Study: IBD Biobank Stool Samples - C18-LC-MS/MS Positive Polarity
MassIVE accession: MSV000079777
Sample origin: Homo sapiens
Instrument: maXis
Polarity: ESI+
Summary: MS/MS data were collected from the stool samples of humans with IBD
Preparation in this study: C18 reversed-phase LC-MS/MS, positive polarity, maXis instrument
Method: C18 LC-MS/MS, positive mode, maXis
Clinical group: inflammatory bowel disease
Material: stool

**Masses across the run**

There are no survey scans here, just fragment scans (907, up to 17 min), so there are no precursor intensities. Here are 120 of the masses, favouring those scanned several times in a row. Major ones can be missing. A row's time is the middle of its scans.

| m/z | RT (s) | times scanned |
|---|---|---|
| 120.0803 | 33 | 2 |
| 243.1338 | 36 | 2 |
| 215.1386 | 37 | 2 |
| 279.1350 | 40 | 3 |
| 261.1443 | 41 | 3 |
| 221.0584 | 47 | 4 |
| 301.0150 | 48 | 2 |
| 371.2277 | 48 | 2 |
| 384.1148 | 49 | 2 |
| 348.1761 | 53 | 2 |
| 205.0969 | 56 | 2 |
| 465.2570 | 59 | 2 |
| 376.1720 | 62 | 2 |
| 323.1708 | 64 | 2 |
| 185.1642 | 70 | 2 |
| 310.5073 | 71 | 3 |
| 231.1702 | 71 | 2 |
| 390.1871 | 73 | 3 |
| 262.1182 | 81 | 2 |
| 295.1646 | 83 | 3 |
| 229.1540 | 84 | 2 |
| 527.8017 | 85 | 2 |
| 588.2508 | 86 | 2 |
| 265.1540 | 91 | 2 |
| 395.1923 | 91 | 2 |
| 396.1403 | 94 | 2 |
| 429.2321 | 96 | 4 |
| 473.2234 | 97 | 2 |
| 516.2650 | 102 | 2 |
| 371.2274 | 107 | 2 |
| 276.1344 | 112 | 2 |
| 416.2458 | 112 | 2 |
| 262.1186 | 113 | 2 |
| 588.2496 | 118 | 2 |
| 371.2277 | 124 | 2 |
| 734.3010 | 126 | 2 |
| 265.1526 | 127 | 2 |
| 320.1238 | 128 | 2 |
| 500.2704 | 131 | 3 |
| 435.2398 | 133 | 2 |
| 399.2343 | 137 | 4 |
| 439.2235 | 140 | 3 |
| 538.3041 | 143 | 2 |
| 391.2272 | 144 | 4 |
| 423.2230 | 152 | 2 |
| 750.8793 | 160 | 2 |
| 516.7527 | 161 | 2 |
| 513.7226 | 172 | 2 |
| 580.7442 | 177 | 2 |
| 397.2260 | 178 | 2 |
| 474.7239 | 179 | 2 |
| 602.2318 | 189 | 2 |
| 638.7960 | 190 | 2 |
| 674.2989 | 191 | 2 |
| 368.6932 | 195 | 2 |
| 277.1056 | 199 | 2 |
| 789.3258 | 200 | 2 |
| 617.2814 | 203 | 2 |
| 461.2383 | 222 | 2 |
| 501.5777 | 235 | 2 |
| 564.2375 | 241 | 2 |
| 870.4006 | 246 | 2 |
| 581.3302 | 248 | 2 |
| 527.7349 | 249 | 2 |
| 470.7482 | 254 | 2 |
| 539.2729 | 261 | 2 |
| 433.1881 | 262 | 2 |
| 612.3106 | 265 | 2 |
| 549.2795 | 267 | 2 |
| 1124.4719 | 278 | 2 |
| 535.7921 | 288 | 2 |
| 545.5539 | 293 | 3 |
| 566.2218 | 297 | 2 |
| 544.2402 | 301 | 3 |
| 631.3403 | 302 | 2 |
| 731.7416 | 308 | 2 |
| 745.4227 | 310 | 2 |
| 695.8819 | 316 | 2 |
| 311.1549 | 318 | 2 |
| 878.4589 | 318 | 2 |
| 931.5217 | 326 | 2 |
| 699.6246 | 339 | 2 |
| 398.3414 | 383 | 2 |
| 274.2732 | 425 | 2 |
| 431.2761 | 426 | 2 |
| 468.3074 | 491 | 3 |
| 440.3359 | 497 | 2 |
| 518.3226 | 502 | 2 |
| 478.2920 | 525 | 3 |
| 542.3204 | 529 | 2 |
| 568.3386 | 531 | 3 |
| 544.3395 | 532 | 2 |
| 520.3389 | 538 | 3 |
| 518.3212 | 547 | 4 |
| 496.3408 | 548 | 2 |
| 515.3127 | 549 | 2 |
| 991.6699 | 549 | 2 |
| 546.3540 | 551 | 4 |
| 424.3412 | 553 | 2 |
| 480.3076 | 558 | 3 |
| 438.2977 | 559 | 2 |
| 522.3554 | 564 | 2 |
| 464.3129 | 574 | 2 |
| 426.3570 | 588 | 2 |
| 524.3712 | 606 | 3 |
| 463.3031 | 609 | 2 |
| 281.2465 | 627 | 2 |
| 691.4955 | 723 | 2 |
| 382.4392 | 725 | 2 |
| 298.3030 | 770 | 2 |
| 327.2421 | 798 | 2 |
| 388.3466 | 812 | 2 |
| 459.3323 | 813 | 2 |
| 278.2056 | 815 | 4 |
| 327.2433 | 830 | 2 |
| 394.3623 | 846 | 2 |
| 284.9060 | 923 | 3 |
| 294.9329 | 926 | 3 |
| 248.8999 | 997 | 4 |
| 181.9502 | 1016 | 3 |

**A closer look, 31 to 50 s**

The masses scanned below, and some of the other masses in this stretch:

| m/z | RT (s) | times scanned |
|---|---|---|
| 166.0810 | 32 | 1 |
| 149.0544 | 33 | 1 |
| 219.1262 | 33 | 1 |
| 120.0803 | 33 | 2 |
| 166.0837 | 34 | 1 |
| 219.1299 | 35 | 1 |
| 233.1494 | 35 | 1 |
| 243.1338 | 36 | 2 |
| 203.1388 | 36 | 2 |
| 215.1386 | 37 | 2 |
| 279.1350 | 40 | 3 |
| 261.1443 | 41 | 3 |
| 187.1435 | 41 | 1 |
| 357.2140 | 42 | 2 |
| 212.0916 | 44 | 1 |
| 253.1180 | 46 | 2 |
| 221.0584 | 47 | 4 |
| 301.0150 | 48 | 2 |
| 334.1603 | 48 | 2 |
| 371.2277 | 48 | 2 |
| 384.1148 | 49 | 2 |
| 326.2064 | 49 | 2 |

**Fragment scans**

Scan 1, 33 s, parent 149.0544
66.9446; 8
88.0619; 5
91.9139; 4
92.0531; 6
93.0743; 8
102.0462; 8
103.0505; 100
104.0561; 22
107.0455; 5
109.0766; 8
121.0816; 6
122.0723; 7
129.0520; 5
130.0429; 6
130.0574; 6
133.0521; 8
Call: Candidate ion formulas, none certain: C4H9N2O4+ 0.29.

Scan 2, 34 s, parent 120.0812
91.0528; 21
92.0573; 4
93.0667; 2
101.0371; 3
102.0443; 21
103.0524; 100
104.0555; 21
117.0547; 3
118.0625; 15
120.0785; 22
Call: Tentative composition C8H10N+. A better scan would help confirm this.

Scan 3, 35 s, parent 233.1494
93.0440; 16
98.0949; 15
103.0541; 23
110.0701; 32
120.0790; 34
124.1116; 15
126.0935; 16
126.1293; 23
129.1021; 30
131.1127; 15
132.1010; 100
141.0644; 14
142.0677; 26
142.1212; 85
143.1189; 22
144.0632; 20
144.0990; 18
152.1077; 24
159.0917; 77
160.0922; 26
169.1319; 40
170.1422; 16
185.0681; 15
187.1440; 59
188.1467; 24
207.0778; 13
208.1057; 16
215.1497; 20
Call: Likely formula C10H20N2O4 ([M+H]+, ion C10H21N2O4+).

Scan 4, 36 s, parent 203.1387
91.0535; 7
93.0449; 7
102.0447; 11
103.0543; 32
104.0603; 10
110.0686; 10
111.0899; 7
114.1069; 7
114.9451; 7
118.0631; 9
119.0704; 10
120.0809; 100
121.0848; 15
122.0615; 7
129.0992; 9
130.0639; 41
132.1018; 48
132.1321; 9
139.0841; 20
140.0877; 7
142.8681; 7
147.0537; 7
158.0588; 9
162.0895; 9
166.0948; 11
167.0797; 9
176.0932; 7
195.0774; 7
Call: Likely formula C9H18N2O3 ([M+H]+, ion C9H19N2O3+). Estimated probability 0.80. Likely class: Carboxylic acids and derivatives.
Peak assignments: 91.0535: C7H7+; 93.0449: C5H5N2+; 103.0543: C8H7+; 119.0704: C5H11O3+ (C4H8N2 lost); 132.1018: C6H14NO2+ (C3H5NO lost)

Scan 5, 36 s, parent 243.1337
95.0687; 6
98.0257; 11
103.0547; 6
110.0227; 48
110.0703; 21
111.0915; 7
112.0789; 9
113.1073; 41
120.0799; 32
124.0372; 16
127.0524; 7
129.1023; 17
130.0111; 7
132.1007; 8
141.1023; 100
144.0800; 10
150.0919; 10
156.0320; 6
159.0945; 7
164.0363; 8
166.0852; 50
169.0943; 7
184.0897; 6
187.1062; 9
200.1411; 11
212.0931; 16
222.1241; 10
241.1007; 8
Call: Tentative composition C11H19N2O4+. Estimated probability 0.78. Likely class: Carboxylic acids and derivatives.
Peak assignments: 103.0547: C8H7+; 110.0227: C5H4NO2+ (C6H15NO2 lost); 111.0915: C6H11N2+ (C5H8O4 lost); 113.1073: C6H13N2+ (C5H6O4 lost); 132.1007: C6H14NO2+ (C5H5NO2 lost); 141.1023: C7H13N2O+ (C4H6O3 lost); 144.0800: C10H10N+; 150.0919: C9H12NO+ (C2H7NO3 lost); 166.0852: C9H12NO2+ (C2H7NO2 lost); 187.1062: C8H15N2O3+ (C3H4O lost)

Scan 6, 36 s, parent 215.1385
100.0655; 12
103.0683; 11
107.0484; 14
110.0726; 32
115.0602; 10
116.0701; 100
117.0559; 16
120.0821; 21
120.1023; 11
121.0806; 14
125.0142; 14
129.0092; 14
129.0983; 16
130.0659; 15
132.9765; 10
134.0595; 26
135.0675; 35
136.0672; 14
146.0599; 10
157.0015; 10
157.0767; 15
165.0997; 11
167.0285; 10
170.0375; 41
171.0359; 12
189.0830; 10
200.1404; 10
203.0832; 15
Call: Tentative composition C10H19N2O3+.

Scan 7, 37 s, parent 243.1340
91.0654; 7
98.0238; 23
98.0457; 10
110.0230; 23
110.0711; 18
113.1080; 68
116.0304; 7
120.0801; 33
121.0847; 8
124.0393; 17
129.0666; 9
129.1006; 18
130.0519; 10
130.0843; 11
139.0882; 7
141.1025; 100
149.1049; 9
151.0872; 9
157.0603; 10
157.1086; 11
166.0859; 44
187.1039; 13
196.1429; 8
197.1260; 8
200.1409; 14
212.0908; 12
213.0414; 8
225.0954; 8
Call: Likely formula C11H18N2O4 ([M+H]+, ion C11H19N2O4+). Estimated probability 0.74.
Peak assignments: 98.0238: C4H4NO2+ (C7H15NO2 lost); 110.0230: C5H4NO2+ (C6H15NO2 lost); 113.1080: C6H13N2+ (C5H6O4 lost); 124.0393: C6H6NO2+ (C5H13NO2 lost); 129.0666: C5H9N2O2+ (C6H10O2 lost); 141.1025: C7H13N2O+ (C4H6O3 lost); 151.0872: C8H11N2O+ (C3H8O3 lost); 157.0603: C6H9N2O3+ (C5H10O lost); 166.0859: C9H12NO2+ (C2H7NO2 lost); 212.0908: C10H14NO4+ (CH5N lost)

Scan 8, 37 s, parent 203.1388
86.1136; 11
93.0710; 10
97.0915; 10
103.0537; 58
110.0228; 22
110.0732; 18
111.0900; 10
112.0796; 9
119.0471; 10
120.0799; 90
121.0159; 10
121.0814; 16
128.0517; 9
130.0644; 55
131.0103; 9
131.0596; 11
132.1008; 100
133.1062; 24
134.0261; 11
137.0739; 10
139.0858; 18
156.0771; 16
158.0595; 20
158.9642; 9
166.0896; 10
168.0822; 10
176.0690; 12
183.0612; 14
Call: Tentative composition C9H19N2O3+. Estimated probability 0.53.
Peak assignments: 103.0537: C8H7+; 110.0228: C5H4NO2+; 132.1008: C6H14NO2+ (C3H5NO lost); 139.0858: C7H11N2O+

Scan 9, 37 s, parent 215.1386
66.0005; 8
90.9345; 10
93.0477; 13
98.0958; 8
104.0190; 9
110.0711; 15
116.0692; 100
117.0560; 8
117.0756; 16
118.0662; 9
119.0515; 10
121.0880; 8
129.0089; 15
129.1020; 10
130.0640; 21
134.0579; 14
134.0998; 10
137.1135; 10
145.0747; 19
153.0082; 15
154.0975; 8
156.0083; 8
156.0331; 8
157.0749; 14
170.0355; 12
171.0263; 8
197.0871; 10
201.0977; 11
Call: Tentative composition C10H19N2O3+. Another ion of the same compound would help confirm this. Estimated probability 0.88.
Peak assignments: 98.0958: C6H12N+ (C4H7NO3 lost); 116.0692: C5H10NO2+ (C5H9NO lost); 130.0640: C9H8N+; 145.0747: C9H9N2+

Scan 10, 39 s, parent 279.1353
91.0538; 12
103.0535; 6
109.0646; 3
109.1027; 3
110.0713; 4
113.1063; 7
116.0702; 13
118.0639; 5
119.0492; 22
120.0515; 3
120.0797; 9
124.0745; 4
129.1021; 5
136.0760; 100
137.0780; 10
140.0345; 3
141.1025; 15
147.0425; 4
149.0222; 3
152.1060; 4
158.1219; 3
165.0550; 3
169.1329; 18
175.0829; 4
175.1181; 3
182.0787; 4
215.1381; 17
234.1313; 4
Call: [M+H]+ of C14H18N2O4; probably tyrosyl-proline, NC(Cc1ccc(O)cc1)C(=O)N1CCCC1C(=O)O or a near isomer. A better scan would help confirm this. Estimated probability 0.73.
Peak assignments: 91.0538: C7H7+ (C7H12N2O4 lost); 103.0535: C8H7+ (C6H12N2O4 lost); 113.1063: C6H13N2+ (C8H6O4 lost); 116.0702: C5H10NO2+ (C9H9NO2 lost); 118.0639: C8H8N+ (C6H11NO4 lost); 119.0492: C8H7O+ (C6H12N2O3 lost); 136.0760: C8H10NO+ (C6H9NO3 lost); 141.1025: C7H13N2O+ (C7H6O3 lost); 152.1060: C9H14NO+ (C5H5NO3 lost)

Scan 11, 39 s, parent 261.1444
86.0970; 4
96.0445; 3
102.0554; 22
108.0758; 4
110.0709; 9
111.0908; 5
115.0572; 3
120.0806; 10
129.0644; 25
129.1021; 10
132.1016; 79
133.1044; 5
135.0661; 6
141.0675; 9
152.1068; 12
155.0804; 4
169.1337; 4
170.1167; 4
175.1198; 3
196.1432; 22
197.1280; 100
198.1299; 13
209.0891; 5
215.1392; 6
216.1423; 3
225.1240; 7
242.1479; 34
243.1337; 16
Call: Likely formula C11H20N2O5 ([M+H]+, ion C11H21N2O5+). Estimated probability 0.91. Likely class: Carboxylic acids and derivatives.
Peak assignments: 102.0554: C4H8NO2+ (C7H13NO3 lost); 111.0908: C6H11N2+ (C5H10O5 lost); 129.0644: C5H9N2O2+ (C6H12O3 lost); 132.1016: C6H14NO2+ (C5H7NO3 lost); 152.1068: C9H14NO+ (C2H7NO4 lost); 155.0804: C7H11N2O2+ (C4H10O3 lost); 197.1280: C10H17N2O2+ (CH2O2 + H2O lost); 215.1392: C10H19N2O3+ (CH2O2 lost); 225.1240: C11H17N2O3+ (2 H2O lost); 243.1337: C11H19N2O4+ (H2O lost)
Chance of each structure for C11H20N2O5 [M+H]+: Glu-Leu, CC(C)CC(NC(=O)C(N)CCC(=O)O)C(=O)O 34%; glutamylisoleucine, CCC(C)C(NC(=O)C(N)CCC(=O)O)C(=O)O 5%; something else 61%

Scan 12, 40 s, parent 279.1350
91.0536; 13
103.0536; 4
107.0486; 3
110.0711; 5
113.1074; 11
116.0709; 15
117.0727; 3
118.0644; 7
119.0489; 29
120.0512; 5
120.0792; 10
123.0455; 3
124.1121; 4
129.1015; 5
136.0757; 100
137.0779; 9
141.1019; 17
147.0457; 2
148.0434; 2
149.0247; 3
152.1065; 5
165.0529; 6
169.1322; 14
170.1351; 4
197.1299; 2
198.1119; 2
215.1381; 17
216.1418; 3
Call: Tentative composition C14H19N2O4+. Estimated probability 0.55. Likely class: Carboxylic acids and derivatives.
Peak assignments: 91.0536: C7H7+ (C7H12N2O4 lost); 113.1074: C6H13N2+ (C8H6O4 lost); 116.0709: C5H10NO2+ (C9H9NO2 lost); 118.0644: C8H8N+ (C6H11NO4 lost); 119.0489: C8H7O+ (C6H12N2O3 lost); 136.0757: C8H10NO+ (C6H9NO3 lost); 141.1019: C7H13N2O+ (C7H6O3 lost); 152.1065: C9H14NO+ (C5H5NO3 lost); 165.0529: C9H9O3+ (C5H10N2O lost)

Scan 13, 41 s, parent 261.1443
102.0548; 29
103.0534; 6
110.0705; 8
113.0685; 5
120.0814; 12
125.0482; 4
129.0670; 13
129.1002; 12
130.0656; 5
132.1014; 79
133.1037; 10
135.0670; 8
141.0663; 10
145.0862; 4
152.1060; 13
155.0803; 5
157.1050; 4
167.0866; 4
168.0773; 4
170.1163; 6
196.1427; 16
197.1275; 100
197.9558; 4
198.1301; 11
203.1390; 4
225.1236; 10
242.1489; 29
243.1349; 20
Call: Likely formula C11H20N2O5 ([M+H]+, ion C11H21N2O5+). Estimated probability 0.90. Likely class: Carboxylic acids and derivatives.
Peak assignments: 102.0548: C4H8NO2+ (C7H13NO3 lost); 103.0534: C8H7+; 130.0656: C9H8N+; 132.1014: C6H14NO2+ (C5H7NO3 lost); 141.0663: C6H9N2O2+ (C5H12O3 lost); 145.0862: C7H13O3+ (C4H8N2O2 lost); 152.1060: C9H14NO+ (C2H7NO4 lost); 155.0803: C7H11N2O2+ (C4H10O3 lost); 170.1163: C9H16NO2+ (C2H5NO3 lost); 197.1275: C10H17N2O2+ (CH2O2 + H2O lost); 203.1390: C9H19N2O3+ (C2H2O2 lost); 225.1236: C11H17N2O3+ (2 H2O lost); 243.1349: C11H19N2O4+ (H2O lost)
Chance of each structure for C11H20N2O5 [M+H]+: Glu-Leu, CC(C)CC(NC(=O)C(N)CCC(=O)O)C(=O)O 33%; glutamylisoleucine, CCC(C)C(NC(=O)C(N)CCC(=O)O)C(=O)O 5%; something else 62%

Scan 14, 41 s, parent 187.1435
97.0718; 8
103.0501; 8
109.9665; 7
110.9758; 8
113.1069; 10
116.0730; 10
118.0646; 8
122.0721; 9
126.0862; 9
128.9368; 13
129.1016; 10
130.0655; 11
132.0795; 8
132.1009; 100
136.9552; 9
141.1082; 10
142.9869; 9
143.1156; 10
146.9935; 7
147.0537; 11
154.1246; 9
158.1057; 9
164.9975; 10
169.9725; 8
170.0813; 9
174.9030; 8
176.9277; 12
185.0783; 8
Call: Likely formula C9H18N2O2 ([M+H]+, ion C9H19N2O2+). Estimated probability 0.75.
Peak assignments: 103.0501: C3H7N2O2+ (C6H12 lost); 113.1069: C6H13N2+ (C3H6O2 lost); 132.1009: C6H14NO2+ (C3H5N lost)

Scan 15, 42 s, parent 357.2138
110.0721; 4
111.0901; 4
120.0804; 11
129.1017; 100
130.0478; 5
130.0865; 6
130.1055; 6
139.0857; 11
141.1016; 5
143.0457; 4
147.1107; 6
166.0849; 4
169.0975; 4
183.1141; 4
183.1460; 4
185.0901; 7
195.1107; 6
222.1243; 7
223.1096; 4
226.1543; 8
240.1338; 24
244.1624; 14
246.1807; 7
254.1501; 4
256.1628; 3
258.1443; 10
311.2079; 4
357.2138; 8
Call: Fragments with one fitting formula: 130.0865 C6H12NO2+. Candidate ion formulas, none certain: C16H29N4O5+ 0.08.

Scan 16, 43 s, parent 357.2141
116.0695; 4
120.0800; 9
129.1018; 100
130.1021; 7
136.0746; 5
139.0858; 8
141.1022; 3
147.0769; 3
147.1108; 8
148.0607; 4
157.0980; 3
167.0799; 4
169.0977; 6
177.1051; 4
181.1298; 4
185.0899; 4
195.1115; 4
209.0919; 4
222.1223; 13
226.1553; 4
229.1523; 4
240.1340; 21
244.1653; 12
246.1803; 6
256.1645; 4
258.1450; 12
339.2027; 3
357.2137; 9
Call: Candidate ion formulas, none certain: C16H29N4O5+ 0.25.

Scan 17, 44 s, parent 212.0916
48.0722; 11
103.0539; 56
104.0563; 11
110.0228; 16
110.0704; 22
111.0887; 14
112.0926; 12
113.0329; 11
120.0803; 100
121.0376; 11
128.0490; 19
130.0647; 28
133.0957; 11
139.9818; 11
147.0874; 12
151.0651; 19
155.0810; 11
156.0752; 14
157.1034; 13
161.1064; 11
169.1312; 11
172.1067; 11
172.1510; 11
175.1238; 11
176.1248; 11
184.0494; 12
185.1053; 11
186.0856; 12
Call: Likely formula C10H13NO4 ([M+H]+, ion C10H14NO4+). Some main peaks are unassigned, so the spectrum may be mixed.

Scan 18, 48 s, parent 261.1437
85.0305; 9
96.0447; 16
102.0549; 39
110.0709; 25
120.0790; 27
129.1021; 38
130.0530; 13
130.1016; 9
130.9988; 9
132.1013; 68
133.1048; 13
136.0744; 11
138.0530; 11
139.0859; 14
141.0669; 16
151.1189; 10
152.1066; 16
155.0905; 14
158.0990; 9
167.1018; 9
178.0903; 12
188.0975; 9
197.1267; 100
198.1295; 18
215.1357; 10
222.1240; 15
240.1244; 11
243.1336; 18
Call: Likely formula C11H20N2O5 ([M+H]+, ion C11H21N2O5+). Estimated probability 0.98. Likely class: Carboxylic acids and derivatives.
Peak assignments: 96.0447: C5H6NO+ (C6H15NO4 lost); 102.0549: C4H8NO2+ (C7H13NO3 lost); 130.0530: C8H6N2+•; 132.1013: C6H14NO2+ (C5H7NO3 lost); 136.0744: C8H10NO+; 139.0859: C7H11N2O+ (C4H10O4 lost); 152.1066: C9H14NO+ (C2H7NO4 lost); 167.1018: C5H15N2O4+ (C6H6O lost); 197.1267: C10H17N2O2+ (CH2O2 + H2O lost); 243.1336: C11H19N2O4+ (H2O lost)
Chance of each structure for C11H20N2O5 [M+H]+: Glu-Leu, CC(C)CC(NC(=O)C(N)CCC(=O)O)C(=O)O 18%; glutamylisoleucine, CCC(C)C(NC(=O)C(N)CCC(=O)O)C(=O)O 9%; something else 73%

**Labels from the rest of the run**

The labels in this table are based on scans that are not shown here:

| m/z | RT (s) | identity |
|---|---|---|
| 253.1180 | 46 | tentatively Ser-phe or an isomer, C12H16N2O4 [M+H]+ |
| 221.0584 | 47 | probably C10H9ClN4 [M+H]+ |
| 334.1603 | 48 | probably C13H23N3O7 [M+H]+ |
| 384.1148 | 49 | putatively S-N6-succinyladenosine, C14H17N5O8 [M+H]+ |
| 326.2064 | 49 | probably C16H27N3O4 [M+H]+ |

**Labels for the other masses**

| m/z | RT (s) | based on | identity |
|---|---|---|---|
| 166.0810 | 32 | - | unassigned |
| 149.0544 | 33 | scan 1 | unassigned |
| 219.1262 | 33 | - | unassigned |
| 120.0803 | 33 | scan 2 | tentatively C8H10N+ |
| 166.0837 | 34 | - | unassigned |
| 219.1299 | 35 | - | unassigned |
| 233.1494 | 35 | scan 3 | probably C10H20N2O4 [M+H]+ |
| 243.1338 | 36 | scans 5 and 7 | probably C11H18N2O4 [M+H]+ |
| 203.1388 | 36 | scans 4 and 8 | probably C9H18N2O3 [M+H]+ |
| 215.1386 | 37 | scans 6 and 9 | tentatively C10H19N2O3+ |
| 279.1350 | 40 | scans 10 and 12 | likely tyrosyl-proline or an isomer, C14H18N2O4 [M+H]+ |
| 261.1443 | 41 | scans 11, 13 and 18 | probably C11H20N2O5 [M+H]+ |
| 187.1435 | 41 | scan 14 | probably C9H18N2O2 [M+H]+ |
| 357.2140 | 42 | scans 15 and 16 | unassigned |
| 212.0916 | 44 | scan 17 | probably C10H13NO4 [M+H]+ (the spectrum may be mixed) |
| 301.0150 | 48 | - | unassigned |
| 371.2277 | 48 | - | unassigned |